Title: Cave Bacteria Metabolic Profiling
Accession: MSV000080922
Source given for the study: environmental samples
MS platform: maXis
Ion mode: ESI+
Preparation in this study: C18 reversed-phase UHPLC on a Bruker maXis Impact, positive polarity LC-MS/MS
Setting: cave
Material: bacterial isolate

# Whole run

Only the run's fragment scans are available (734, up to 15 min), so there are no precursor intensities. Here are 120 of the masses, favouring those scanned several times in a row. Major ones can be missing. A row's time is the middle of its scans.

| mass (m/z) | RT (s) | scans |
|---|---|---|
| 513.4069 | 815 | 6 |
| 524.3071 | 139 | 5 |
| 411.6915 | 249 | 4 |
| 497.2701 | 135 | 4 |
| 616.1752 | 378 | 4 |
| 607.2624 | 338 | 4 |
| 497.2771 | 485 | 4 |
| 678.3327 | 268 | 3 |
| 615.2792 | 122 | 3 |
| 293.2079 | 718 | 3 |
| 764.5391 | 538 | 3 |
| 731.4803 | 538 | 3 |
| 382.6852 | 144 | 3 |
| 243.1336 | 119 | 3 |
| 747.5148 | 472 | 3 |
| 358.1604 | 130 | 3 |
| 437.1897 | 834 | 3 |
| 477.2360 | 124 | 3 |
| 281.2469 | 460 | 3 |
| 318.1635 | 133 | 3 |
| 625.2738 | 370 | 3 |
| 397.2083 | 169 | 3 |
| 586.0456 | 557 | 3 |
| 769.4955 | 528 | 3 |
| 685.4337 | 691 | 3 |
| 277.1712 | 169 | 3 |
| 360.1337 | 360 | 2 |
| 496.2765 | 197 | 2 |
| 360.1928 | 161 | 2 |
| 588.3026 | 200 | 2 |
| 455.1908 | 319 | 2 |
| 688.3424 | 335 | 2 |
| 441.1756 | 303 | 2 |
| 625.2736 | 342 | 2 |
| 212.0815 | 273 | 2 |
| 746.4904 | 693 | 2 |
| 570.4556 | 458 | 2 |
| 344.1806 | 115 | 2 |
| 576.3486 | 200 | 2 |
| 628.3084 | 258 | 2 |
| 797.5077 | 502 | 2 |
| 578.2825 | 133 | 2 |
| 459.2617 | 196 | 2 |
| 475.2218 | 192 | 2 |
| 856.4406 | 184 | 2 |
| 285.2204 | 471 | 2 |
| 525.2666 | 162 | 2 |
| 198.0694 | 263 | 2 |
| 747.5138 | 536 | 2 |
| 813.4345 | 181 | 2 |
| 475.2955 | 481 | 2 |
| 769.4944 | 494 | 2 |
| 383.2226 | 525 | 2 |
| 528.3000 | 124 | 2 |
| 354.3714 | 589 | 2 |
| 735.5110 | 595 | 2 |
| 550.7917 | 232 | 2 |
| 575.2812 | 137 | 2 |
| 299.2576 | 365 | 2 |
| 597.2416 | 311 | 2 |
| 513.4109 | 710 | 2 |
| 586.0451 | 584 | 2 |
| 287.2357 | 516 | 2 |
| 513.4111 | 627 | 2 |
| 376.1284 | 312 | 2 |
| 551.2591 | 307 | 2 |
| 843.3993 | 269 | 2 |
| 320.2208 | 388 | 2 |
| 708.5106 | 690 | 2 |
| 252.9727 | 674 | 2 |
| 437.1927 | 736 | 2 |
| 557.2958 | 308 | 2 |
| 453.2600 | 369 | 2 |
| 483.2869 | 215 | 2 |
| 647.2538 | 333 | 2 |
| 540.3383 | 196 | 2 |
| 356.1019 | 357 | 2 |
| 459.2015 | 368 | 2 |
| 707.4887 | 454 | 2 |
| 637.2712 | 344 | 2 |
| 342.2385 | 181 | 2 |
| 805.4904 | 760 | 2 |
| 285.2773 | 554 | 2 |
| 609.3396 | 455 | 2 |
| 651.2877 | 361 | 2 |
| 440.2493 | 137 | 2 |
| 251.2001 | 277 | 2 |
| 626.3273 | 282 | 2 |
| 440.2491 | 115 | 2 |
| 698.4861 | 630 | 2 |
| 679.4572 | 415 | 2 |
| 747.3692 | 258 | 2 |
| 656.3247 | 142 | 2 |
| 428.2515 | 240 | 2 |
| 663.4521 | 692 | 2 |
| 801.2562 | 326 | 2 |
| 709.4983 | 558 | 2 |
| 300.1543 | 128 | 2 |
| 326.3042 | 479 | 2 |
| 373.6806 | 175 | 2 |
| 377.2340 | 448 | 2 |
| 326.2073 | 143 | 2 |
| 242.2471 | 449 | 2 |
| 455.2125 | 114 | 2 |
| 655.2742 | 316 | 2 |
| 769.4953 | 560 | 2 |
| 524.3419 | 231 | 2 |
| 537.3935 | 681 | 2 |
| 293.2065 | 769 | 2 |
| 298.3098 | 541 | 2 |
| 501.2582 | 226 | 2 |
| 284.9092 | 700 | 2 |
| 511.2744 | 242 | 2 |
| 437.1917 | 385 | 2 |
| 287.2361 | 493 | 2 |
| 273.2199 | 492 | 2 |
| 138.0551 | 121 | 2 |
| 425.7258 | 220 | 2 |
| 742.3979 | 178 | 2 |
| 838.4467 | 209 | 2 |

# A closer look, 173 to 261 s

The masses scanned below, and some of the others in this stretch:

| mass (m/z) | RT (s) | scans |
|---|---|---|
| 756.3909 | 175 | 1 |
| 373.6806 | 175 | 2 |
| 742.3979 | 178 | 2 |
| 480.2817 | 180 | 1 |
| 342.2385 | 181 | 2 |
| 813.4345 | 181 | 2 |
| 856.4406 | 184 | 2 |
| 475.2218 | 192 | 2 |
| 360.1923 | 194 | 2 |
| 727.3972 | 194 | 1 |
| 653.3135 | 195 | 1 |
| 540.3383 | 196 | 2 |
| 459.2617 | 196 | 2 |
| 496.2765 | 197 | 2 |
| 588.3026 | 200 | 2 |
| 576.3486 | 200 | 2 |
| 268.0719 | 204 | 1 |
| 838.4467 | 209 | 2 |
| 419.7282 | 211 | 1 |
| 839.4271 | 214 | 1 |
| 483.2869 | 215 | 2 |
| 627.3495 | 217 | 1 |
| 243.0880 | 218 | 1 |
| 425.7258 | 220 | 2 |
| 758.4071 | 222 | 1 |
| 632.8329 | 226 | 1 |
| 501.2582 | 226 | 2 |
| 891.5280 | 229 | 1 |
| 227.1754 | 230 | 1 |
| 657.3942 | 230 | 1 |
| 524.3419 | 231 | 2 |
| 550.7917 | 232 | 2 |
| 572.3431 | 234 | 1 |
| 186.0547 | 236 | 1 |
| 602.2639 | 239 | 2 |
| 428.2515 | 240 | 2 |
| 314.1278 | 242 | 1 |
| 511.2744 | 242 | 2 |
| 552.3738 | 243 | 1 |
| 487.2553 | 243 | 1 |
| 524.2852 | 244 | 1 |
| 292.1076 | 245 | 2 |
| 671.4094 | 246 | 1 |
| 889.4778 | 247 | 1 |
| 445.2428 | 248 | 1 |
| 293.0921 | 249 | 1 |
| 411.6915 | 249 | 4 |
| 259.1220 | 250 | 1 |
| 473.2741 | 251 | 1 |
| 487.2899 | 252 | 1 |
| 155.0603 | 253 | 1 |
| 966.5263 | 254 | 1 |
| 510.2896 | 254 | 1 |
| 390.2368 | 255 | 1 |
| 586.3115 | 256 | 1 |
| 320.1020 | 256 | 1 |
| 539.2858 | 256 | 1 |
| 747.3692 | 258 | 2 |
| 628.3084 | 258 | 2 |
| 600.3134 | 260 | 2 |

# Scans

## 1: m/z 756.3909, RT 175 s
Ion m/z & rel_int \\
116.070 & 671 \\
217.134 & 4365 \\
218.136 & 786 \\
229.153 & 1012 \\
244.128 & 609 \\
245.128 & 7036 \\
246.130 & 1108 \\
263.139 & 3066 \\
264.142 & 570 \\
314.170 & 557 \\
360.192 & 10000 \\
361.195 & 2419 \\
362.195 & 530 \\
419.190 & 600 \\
Best ion formula, uncertain: C37H54N7O10+. (p = 0.89).
Annotated peaks: 116.070 C5H10NO2+ | 217.134 C13H17N2O+ | 229.153 C11H21N2O3+ | 245.128 C14H17N2O2+ | 263.139 C14H19N2O3+

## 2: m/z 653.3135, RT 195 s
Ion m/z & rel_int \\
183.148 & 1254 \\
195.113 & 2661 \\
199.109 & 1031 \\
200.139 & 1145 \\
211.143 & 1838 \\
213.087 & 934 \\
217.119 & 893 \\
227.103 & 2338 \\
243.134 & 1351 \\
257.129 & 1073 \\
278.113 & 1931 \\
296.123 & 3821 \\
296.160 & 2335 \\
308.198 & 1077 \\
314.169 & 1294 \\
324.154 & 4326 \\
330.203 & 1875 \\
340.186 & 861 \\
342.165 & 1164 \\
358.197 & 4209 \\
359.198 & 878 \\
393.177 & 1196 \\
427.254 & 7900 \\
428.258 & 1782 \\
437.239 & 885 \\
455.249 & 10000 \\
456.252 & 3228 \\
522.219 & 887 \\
Formula candidates: C41H41N4O4+, score 0.13.

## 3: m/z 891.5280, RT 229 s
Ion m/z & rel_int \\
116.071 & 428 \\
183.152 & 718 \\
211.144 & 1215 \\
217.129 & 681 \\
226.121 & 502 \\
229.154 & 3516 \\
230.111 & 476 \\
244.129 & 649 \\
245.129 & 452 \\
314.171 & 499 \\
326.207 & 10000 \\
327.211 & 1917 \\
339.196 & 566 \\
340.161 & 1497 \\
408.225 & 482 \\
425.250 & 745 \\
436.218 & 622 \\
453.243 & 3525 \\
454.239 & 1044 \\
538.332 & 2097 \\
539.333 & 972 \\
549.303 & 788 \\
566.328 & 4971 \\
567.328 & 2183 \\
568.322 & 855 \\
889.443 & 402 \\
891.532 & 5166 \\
[M+H]+ of C42H70N10O11; a weak lead is CCC(C)C(NC(=O)C(CC(N)=O)NC(=O)C(CCC(N)=O)NC(=O)C1CCCN1C(=O)C(N)CC(C)C)C(=O)N1CCCC1C(=O)N1CCCC1C(=O)NC(CC(C)C)C(=O)O or something close to it. (p = 0.51).
Annotated peaks: 116.071 C5H10NO2+ | 211.144 C11H19N2O2+ | 891.532 C42H71N10O11+ precursor
Structure candidates for C42H70N10O11 [M+H]+, most likely first: CCC(C)C(NC(=O)C(CC(N)=O)NC(=O)C(CCC(N)=O)NC(=O)C1CCCN1C(=O)C(N)CC(C)C)C(=O)N1CCCC1C(=O)N1CCCC1C(=O)NC(CC(C)C)C(=O)O 13% | other 87%

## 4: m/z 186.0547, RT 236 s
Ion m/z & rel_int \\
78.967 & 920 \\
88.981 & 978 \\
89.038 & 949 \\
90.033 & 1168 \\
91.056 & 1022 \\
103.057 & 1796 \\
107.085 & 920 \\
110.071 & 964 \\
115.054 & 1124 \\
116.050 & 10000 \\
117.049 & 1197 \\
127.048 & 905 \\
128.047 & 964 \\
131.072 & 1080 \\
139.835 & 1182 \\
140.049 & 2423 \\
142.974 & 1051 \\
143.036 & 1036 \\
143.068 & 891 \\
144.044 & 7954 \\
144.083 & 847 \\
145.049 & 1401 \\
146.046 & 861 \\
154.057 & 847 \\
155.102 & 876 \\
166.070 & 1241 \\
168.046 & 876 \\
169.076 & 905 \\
Ion C11H8NO2+, likely [M+H]+ of C11H7NO2; structure open. (p = 0.83).
Annotated peaks: 89.038 C7H5+ (loss of C4H3NO2) | 90.033 C6H4N+ (loss of C5H4O2) | 115.054 C9H7+ (loss of C2HNO2) | 116.050 C8H6N+ (loss of C3H2O2) | 140.049 C10H6N+ (loss of CH2O2) | 144.044 C9H6NO+ (loss of C2H2O) | 168.046 C11H6NO+ (loss of H2O)
Structure candidates for C11H7NO2 [M+H]+, most likely first: [1,4]dioxino[2,3-c]quinoline, C1=COc2c(cnc3ccccc23)O1 20% | 3-(1H-indol-3-yl)prop-1-ene-1,3-dione, O=C=CC(=O)c1c[nH]c2ccccc12 3% | other 77%

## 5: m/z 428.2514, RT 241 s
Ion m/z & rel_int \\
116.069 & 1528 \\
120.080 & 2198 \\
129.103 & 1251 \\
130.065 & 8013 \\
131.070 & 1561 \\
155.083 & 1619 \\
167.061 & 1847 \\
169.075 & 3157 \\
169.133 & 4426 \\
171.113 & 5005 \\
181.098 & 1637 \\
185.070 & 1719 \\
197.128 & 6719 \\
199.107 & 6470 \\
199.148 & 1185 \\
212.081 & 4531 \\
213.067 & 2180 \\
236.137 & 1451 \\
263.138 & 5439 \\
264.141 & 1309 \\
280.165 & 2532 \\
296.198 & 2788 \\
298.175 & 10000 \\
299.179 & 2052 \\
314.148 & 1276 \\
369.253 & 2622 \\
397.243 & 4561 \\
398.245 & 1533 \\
Fragments with one fitting formula: 116.069 C5H10NO2+.

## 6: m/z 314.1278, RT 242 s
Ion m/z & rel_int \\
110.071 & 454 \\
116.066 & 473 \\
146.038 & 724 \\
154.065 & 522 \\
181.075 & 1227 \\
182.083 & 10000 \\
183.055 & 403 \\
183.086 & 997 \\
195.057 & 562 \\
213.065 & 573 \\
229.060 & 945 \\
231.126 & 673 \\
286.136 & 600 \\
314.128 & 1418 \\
[M+H]+ of C20H15N3O; best candidate, uncertain: 3-(9H-pyrido[3,4-b]indol-1-ylmethyl)-1,3-dihydroindol-2-one, O=C1Nc2ccccc2C1Cc1nccc2c1[nH]c1ccccc12. A better scan would help confirm this. (p = 0.60).
Annotated peaks: 110.071 C5H8N3+ | 154.065 C11H8N+ | 181.075 C12H9N2+ | 183.055 C11H7N2O+ | 195.057 C12H7N2O+ | 286.136 C19H16N3+ (loss of CO) | 314.128 C20H16N3O+ precursor
Structure candidates for C20H15N3O [M+H]+, most likely first: 3-(9H-pyrido[3,4-b]indol-1-ylmethyl)-1,3-dihydroindol-2-one, O=C1Nc2ccccc2C1Cc1nccc2c1[nH]c1ccccc12 60% | other 40%

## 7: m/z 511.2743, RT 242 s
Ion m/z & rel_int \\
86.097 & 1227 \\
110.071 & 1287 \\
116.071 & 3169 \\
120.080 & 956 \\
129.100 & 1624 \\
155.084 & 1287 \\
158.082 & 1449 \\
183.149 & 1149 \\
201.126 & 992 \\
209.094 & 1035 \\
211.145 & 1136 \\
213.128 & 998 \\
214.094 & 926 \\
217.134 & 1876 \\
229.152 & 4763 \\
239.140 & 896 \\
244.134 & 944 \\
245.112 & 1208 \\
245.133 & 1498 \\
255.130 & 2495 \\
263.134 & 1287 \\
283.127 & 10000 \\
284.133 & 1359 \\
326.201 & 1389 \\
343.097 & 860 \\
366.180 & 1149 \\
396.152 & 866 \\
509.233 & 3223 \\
Ion C24H39N4O8+, likely [M+H]+ of C24H38N4O8; structure open. A better scan would help confirm this. (p = 0.73).
Annotated peaks: 86.097 C5H12N+ | 110.071 C5H8N3+ | 116.071 C5H10NO2+ | 120.080 C8H10N+ | 155.084 C12H11+ | 158.082 C7H12NO3+ | 183.149 C10H19N2O+ | 211.145 C11H19N2O2+ | 213.128 C15H17O+ | 214.094 C6H16NO7+ | 217.134 C13H17N2O+ | 239.140 C12H19N2O3+ | 244.134 C15H18NO2+ | 245.133 C19H17+ | 255.130 C7H19N4O6+ | 263.134 C9H19N4O5+ | 284.133 C10H22NO8+ | 366.180 C21H24N3O3+

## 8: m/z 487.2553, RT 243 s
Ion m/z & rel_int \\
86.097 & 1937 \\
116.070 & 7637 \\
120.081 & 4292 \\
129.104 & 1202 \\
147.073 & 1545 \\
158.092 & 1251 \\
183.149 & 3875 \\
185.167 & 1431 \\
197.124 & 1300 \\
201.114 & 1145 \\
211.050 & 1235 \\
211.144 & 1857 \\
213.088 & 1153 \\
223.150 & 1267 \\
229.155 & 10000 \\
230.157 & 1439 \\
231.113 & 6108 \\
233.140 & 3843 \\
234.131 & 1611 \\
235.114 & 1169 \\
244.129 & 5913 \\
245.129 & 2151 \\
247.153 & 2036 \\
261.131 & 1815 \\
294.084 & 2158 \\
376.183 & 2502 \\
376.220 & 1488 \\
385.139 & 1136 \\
The ion is C25H35N4O6+. A better scan would help confirm this. (p = 0.92).
Annotated peaks: 86.097 C5H12N+ | 116.070 C5H10NO2+ | 120.081 C8H10N+ | 129.104 C6H13N2O+ | 158.092 C6H12N3O2+ | 183.149 C10H19N2O+ | 185.167 C10H21N2O+ | 197.124 C5H17N4O4+ | 211.050 C12H7N2O2+ | 211.144 C11H19N2O2+ | 213.088 C9H13N2O4+ | 223.150 C17H19+ | 229.155 C11H21N2O3+ | 231.113 C13H15N2O2+ | 235.114 C17H15O+ | 244.129 C10H18N3O4+ | 245.129 C14H17N2O2+ | 261.131 C12H21O6+ | 376.183 C19H26N3O5+ | 376.220 C20H30N3O4+ | 385.139 C20H21N2O6+

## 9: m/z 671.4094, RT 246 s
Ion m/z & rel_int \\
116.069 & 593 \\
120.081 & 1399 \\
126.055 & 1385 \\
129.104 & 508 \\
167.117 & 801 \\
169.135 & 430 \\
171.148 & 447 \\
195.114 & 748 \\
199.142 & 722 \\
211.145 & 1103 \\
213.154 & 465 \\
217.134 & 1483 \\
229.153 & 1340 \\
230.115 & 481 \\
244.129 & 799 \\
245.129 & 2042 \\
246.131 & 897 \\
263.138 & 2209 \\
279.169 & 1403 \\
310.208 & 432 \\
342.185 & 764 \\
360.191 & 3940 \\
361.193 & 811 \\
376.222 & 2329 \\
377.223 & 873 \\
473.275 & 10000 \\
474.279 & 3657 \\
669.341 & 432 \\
[M+H]+ of C35H54N6O7; a weak lead is CC(C)CC(NC(=O)C(Cc1ccccc1)NC(=O)C1CCCN1C(=O)C1CCCN1C(=O)C(NC(=O)C(N)C(C)C)C(C)C)C(=O)O or something close to it. (p = 0.55).
Annotated peaks: 120.081 C8H10N+ | 126.055 C6H8NO2+ | 169.135 C9H17N2O+ | 195.114 C10H15N2O2+ | 211.145 C11H19N2O2+ | 217.134 C13H17N2O+ | 229.153 C11H21N2O3+ | 244.129 C10H18N3O4+ | 245.129 C14H17N2O2+ | 310.208 C11H28N5O5+

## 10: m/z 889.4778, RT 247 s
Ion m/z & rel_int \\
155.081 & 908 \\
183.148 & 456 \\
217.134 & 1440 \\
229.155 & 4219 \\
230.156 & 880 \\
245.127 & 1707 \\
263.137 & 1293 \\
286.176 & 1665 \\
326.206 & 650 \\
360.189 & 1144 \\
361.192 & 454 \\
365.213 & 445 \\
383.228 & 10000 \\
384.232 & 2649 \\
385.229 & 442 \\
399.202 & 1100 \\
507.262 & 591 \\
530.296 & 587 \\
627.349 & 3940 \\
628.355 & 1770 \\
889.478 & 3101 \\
[M+H]+ of C46H64N8O10; a weak lead is CCC(C)C(NC(=O)C1CCCN1C(=O)CNC(=O)C1CCCN1C(=O)C(Cc1ccccc1)NC(=O)C1CCCN1C(=O)C(Cc1ccc(O)cc1)NC(=O)C(N)C(C)C)C(=O)O or something close to it. (p = 0.51). Class: Carboxylic acids and derivatives.
Annotated peaks: 155.081 C7H11N2O2+ | 183.148 C10H19N2O+ | 217.134 C13H17N2O+ | 889.478 C46H65N8O10+ precursor
Structure candidates for C46H64N8O10 [M+H]+, most likely first: CCC(C)C(NC(=O)C1CCCN1C(=O)CNC(=O)C1CCCN1C(=O)C(Cc1ccccc1)NC(=O)C1CCCN1C(=O)C(Cc1ccc(O)cc1)NC(=O)C(N)C(C)C)C(=O)O 38% | other 62%

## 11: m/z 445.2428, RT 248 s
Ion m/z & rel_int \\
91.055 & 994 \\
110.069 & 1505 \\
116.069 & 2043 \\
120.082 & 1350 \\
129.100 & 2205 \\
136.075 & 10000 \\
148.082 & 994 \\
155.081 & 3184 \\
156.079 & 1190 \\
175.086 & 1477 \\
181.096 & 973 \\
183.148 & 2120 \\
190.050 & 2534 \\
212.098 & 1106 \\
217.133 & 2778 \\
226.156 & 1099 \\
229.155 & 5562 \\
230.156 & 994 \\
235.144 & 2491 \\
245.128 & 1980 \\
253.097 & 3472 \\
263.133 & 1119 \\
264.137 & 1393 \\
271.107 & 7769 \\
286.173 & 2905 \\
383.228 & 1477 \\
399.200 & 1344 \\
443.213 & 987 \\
Precursor loses C2H6O to 399.200. Fragments with one fitting formula: 116.069 C5H10NO2+.

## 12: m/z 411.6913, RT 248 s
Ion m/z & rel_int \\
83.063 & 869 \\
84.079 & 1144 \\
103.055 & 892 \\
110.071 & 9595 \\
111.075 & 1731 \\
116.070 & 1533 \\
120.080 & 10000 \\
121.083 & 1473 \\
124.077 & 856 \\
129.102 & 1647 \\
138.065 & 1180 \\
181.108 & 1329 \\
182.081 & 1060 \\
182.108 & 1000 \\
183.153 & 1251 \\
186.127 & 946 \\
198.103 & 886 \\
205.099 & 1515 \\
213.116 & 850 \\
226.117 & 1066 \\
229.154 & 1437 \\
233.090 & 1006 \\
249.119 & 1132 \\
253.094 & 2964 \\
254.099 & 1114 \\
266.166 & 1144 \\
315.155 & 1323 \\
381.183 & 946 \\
Fragments with one fitting formula: 116.070 C5H10NO2+, 84.079 C5H10N+.

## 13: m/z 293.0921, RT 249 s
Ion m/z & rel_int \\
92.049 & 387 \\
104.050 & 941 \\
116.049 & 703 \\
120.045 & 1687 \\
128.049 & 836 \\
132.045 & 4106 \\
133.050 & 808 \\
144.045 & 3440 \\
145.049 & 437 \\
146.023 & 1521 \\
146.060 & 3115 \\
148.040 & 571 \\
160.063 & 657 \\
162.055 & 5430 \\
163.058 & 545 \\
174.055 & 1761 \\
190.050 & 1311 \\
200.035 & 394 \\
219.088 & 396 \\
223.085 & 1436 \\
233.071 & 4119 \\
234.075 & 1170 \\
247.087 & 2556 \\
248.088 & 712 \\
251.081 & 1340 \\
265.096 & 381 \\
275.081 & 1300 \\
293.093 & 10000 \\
Ion C17H13N2O3+, likely [M+H]+ of C17H12N2O3; structure open. (p = 0.88).
Annotated peaks: 92.049 C6H6N+ | 104.050 C7H6N+ | 116.049 C8H6N+ | 120.045 C7H6NO+ | 128.049 C9H6N+ | 132.045 C8H6NO+ | 144.045 C9H6NO+ | 146.060 C9H8NO+ | 148.040 C8H6NO2+ | 162.055 C9H8NO2+ | 174.055 C10H8NO2+ | 190.050 C10H8NO3+ | 200.035 C11H6NO3+ (loss of C6H7N) | 223.085 C14H11N2O+ (loss of C3H2O2) | 233.071 C15H9N2O+ (loss of C2H4O2) | 247.087 C16H11N2O+ (loss of CH2O2) | 251.081 C15H11N2O2+ (loss of C2H2O) | 265.096 C16H13N2O2+ (loss of CO) | 275.081 C17H11N2O2+ (loss of H2O) | 293.093 C17H13N2O3+ precursor
Structure candidates, most likely first: O=C1CC2(O)c3ccccc3N3C(=O)c4ccccc4N1C32 as [M+H]+ 18% | 2-[(2,5-dioxo-1-phenylpyrrolidin-3-yl)amino]benzoic acid, O=C(O)c1ccccc1NC1CC(=O)N(c2ccccc2)C1=O as [M+H-H2O]+ 7% | 3-(1,2-benzoxazol-3-yl)-1-phenylpyrrolidine-2,5-dione, O=C1CC(c2noc3ccccc23)C(=O)N1c1ccccc1 as [M+H]+ 4% | other 71%

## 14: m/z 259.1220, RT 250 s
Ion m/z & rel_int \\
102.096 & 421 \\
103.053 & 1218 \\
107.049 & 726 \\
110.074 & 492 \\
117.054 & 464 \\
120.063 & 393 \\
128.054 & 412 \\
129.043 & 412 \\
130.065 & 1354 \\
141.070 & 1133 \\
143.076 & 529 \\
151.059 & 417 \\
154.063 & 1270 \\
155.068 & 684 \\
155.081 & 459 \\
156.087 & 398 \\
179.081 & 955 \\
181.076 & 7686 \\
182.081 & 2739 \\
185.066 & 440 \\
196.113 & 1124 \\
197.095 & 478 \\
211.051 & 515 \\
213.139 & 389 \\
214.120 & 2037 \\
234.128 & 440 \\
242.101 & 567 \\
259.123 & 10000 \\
Ion C18H15N2+, likely [M+H]+ of C18H14N2; structure open. A better scan would help confirm this. (p = 0.93).
Annotated peaks: 103.053 C8H7+ | 129.043 C8H5N2+ | 130.065 C9H8N+ | 141.070 C11H9+ | 181.076 C12H9N2+ (loss of C6H6) | 259.123 C18H15N2+ precursor
Structure candidates for C18H14N2 [M+H]+, most likely first: 1-benzyl-9H-pyrido[3,4-b]indole, c1ccc(Cc2nccc3c2[nH]c2ccccc23)cc1 15% | Marinoquinoline C, c1ccc(Cc2nc3ccccc3c3cc[nH]c23)cc1 6% | other 79%

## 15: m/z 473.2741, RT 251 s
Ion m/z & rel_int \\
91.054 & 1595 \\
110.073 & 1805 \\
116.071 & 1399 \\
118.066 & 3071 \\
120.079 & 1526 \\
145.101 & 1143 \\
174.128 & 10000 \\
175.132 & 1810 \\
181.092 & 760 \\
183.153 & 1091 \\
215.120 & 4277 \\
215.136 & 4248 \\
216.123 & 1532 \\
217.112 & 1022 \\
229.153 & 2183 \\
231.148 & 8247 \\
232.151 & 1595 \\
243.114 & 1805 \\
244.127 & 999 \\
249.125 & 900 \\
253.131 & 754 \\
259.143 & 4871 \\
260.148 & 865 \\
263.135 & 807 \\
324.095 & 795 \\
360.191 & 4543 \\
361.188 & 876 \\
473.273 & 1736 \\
Fragments with one fitting formula: 116.071 C5H10NO2+.

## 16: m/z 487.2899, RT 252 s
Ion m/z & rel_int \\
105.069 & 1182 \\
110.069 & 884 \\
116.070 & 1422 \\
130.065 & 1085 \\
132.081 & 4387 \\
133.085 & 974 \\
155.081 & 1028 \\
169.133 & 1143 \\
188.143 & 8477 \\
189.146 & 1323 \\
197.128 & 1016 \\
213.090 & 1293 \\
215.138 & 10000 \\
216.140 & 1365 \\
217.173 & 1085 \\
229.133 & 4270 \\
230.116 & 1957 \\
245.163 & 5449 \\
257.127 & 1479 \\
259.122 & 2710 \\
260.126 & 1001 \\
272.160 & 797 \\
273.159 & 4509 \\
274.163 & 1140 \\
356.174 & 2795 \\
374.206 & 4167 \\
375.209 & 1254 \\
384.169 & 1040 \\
Ion C26H39N4O5+, likely [M+H]+ of C26H38N4O5; structure open. (p = 0.74).
Annotated peaks: 105.069 C8H9+ | 116.070 C5H10NO2+ | 130.065 C9H8N+ | 132.081 C9H10N+ | 155.081 C7H11N2O2+ | 169.133 C9H17N2O+ | 188.143 C13H18N+ | 197.128 C10H17N2O2+ | 215.138 C10H19N2O3+ | 217.173 C14H21N2+ | 229.133 C14H17N2O+ | 272.160 C12H22N3O4+ | 273.159 C16H21N2O2+ | 356.174 C23H22N3O+ | 374.206 C20H28N3O4+

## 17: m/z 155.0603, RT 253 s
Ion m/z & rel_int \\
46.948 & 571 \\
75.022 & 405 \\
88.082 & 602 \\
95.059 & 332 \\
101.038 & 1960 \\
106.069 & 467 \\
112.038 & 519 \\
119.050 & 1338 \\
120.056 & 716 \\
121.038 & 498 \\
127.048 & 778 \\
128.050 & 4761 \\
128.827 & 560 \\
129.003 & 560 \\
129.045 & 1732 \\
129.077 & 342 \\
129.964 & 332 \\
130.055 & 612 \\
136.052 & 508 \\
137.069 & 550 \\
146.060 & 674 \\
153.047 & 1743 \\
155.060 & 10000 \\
Best ion formula, uncertain: C10H7N2+. A better scan would help confirm this.

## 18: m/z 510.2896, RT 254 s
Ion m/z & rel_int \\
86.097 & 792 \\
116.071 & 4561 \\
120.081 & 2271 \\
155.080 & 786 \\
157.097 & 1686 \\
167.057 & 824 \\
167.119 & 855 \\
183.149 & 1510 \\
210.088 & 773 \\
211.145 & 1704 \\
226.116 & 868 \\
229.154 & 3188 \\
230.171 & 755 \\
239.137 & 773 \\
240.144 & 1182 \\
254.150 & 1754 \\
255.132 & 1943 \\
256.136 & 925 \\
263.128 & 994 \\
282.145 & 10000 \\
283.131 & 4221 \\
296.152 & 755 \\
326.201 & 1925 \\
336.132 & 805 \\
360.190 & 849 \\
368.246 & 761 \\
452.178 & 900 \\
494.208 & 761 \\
Fragments with one fitting formula: 116.071 C5H10NO2+, 86.097 C5H12N+.

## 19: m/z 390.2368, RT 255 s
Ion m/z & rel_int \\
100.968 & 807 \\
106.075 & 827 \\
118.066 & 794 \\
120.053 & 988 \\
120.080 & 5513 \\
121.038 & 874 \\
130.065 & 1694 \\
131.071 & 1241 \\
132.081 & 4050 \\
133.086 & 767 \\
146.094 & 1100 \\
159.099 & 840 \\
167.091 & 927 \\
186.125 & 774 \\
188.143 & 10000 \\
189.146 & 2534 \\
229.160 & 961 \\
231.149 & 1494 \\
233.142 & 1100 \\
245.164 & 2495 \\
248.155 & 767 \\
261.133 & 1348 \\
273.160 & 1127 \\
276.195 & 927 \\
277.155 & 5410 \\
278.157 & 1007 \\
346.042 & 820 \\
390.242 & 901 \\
Best ion formula, uncertain: C21H32N3O4+. (p = 0.78).
Annotated peaks: 118.066 C8H8N+ | 120.080 C8H10N+ | 121.038 C6H5N2O+ | 130.065 C9H8N+ | 131.071 C6H11O3+ | 132.081 C9H10N+ | 186.125 C8H16N3O2+ | 188.143 C13H18N+ | 229.160 C16H21O+ | 231.149 C14H19N2O+ | 245.164 C15H21N2O+ | 273.160 C16H21N2O2+ | 277.155 C15H21N2O3+ | 390.242 C21H32N3O4+ precursor

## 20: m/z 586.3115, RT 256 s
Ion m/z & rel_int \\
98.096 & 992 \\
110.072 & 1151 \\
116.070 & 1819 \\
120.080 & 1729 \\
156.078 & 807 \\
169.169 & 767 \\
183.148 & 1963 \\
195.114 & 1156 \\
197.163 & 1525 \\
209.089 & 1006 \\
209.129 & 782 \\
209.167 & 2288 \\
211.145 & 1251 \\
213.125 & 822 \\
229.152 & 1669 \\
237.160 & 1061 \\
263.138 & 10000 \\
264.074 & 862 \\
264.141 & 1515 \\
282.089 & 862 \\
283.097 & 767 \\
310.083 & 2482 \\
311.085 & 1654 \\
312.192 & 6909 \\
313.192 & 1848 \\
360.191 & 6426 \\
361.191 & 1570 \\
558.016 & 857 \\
Ion C26H44N5O10+, likely [M+H]+ of C26H43N5O10; structure open. A better scan would help confirm this. (p = 0.71).
Annotated peaks: 98.096 C6H12N+ | 110.072 C5H8N3+ | 116.070 C5H10NO2+ | 120.080 C8H10N+ | 156.078 C6H10N3O2+ | 169.169 C10H21N2+ | 195.114 C10H15N2O2+ | 209.089 C5H13N4O5+ | 209.129 C11H17N2O2+ | 209.167 C12H21N2O+ | 211.145 C11H19N2O2+ | 213.125 C10H17N2O3+ | 237.160 C13H21N2O2+ | 310.083 C16H12N3O4+

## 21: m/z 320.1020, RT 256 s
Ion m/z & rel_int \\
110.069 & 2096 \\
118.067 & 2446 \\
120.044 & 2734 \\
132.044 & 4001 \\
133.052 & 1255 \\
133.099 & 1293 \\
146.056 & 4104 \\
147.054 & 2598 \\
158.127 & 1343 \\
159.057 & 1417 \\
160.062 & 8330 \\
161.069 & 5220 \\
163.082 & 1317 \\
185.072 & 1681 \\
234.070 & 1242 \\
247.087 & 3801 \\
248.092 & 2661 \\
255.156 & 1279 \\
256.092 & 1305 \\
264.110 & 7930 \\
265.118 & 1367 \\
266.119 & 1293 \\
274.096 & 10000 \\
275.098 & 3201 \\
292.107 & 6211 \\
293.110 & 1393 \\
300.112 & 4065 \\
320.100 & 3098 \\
Likely calcium adduct ion: CaC12H21N2O4Na+. (p = 0.50)

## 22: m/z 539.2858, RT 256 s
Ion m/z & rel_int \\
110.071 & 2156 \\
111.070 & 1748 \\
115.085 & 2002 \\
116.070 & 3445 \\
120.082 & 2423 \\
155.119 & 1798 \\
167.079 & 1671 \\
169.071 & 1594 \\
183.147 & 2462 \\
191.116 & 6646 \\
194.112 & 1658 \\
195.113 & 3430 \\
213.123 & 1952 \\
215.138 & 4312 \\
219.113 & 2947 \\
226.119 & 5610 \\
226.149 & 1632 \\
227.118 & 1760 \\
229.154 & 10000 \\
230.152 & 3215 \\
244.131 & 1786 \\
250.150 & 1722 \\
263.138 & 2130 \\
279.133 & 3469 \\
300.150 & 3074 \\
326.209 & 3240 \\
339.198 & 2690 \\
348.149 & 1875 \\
Fragments with one fitting formula: 116.070 C5H10NO2+, 115.085 C5H11N2O+.

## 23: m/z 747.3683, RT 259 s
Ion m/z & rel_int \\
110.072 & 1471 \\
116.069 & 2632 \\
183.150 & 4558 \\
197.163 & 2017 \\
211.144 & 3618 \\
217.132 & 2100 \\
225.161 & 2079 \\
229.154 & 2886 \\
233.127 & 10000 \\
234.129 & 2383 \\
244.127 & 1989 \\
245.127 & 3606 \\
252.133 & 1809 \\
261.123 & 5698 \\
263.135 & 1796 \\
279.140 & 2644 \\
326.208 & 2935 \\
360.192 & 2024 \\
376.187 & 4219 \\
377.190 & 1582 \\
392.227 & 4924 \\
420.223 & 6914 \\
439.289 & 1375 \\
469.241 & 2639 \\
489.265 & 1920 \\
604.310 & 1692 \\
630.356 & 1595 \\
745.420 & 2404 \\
Ion C39H51N6O9+, likely [M+H]+ of C39H50N6O9; structure open. A better scan would help confirm this. (p = 0.88).
Annotated peaks: 110.072 C5H8N3+ | 183.150 C10H19N2O+ | 211.144 C11H19N2O2+ | 217.132 C13H17N2O+ | 229.154 C11H21N2O3+ | 261.123 C14H17N2O3+ | 263.135 C9H19N4O5+ | 326.208 C16H28N3O4+ | 604.310 C33H42N5O6+

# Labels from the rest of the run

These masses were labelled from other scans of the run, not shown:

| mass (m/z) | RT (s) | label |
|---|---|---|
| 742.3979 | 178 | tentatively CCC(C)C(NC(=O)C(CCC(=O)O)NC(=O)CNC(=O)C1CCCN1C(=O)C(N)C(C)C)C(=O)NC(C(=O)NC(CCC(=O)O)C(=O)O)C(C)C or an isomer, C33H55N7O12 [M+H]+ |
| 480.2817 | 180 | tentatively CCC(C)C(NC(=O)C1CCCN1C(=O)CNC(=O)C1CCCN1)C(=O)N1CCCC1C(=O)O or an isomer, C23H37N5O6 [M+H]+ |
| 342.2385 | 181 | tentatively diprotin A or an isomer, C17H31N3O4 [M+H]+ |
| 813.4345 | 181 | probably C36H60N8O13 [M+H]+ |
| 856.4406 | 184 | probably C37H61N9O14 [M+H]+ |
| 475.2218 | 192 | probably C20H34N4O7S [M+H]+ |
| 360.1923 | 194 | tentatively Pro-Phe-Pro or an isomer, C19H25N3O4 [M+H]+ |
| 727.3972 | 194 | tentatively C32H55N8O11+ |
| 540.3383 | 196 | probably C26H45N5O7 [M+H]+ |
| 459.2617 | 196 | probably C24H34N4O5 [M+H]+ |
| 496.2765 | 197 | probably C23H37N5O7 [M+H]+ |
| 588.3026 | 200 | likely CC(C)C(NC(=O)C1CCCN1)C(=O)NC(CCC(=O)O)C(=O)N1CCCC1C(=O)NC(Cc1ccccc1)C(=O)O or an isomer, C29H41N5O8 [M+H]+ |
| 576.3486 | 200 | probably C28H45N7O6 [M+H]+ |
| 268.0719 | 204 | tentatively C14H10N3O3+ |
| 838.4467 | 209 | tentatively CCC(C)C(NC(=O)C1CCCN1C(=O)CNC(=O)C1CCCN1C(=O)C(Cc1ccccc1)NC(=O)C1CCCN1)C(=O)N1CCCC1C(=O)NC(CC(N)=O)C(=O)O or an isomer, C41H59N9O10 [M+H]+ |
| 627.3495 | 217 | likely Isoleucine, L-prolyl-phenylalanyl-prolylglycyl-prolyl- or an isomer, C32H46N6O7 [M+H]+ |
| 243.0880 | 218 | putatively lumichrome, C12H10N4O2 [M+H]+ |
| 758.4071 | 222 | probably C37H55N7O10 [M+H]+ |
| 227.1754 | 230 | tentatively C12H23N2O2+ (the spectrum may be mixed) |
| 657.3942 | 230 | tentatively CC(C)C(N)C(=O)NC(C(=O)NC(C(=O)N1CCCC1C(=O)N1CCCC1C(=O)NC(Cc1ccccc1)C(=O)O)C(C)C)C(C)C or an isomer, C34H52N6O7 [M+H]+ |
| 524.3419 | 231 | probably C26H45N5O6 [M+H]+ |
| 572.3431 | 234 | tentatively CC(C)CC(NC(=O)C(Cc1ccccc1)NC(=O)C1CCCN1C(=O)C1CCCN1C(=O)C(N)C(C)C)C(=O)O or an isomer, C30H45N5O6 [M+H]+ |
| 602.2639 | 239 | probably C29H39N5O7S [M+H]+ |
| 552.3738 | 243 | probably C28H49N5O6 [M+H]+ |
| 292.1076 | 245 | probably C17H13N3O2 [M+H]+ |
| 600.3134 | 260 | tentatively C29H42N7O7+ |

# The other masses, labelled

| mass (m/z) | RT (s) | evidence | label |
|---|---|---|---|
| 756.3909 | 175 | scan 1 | tentatively C37H54N7O10+ |
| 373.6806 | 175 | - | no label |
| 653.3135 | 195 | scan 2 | no label |
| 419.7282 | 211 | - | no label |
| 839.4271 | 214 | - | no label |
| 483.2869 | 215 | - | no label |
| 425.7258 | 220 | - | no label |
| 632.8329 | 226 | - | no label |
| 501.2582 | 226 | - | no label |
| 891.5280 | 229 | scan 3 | tentatively CCC(C)C(NC(=O)C(CC(N)=O)NC(=O)C(CCC(N)=O)NC(=O)C1CCCN1C(=O)C(N)CC(C)C)C(=O)N1CCCC1C(=O)N1CCCC1C(=O)NC(CC(C)C)C(=O)O or an isomer, C42H70N10O11 [M+H]+ |
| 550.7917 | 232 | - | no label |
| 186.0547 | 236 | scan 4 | probably C11H7NO2 [M+H]+ |
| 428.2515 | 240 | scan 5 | no label |
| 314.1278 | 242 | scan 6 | tentatively 3-(9H-pyrido[3,4-b]indol-1-ylmethyl)-1,3-dihydroindol-2-one, C20H15N3O [M+H]+ |
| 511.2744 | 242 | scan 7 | probably C24H38N4O8 [M+H]+ |
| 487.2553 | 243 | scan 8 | probably C25H35N4O6+ |
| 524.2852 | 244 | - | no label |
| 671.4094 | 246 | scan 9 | tentatively CC(C)CC(NC(=O)C(Cc1ccccc1)NC(=O)C1CCCN1C(=O)C1CCCN1C(=O)C(NC(=O)C(N)C(C)C)C(C)C)C(=O)O or an isomer, C35H54N6O7 [M+H]+ |
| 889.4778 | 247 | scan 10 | tentatively CCC(C)C(NC(=O)C1CCCN1C(=O)CNC(=O)C1CCCN1C(=O)C(Cc1ccccc1)NC(=O)C1CCCN1C(=O)C(Cc1ccc(O)cc1)NC(=O)C(N)C(C)C)C(=O)O or an isomer, C46H64N8O10 [M+H]+ |
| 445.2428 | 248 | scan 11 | no label |
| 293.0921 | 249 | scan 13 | probably C17H12N2O3 [M+H]+ |
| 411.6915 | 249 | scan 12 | no label |
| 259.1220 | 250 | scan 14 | probably C18H14N2 [M+H]+ |
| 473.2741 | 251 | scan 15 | no label |
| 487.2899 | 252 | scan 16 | probably C26H38N4O5 [M+H]+ |
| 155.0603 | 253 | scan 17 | tentatively C10H7N2+ |
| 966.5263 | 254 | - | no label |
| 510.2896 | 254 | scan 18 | no label |
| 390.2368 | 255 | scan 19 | tentatively C21H32N3O4+ |
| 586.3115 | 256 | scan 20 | probably C26H43N5O10 [M+H]+ |
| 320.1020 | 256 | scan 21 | probably a calcium adduct ion |
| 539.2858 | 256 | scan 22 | no label |
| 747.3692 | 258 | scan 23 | probably C39H50N6O9 [M+H]+ |
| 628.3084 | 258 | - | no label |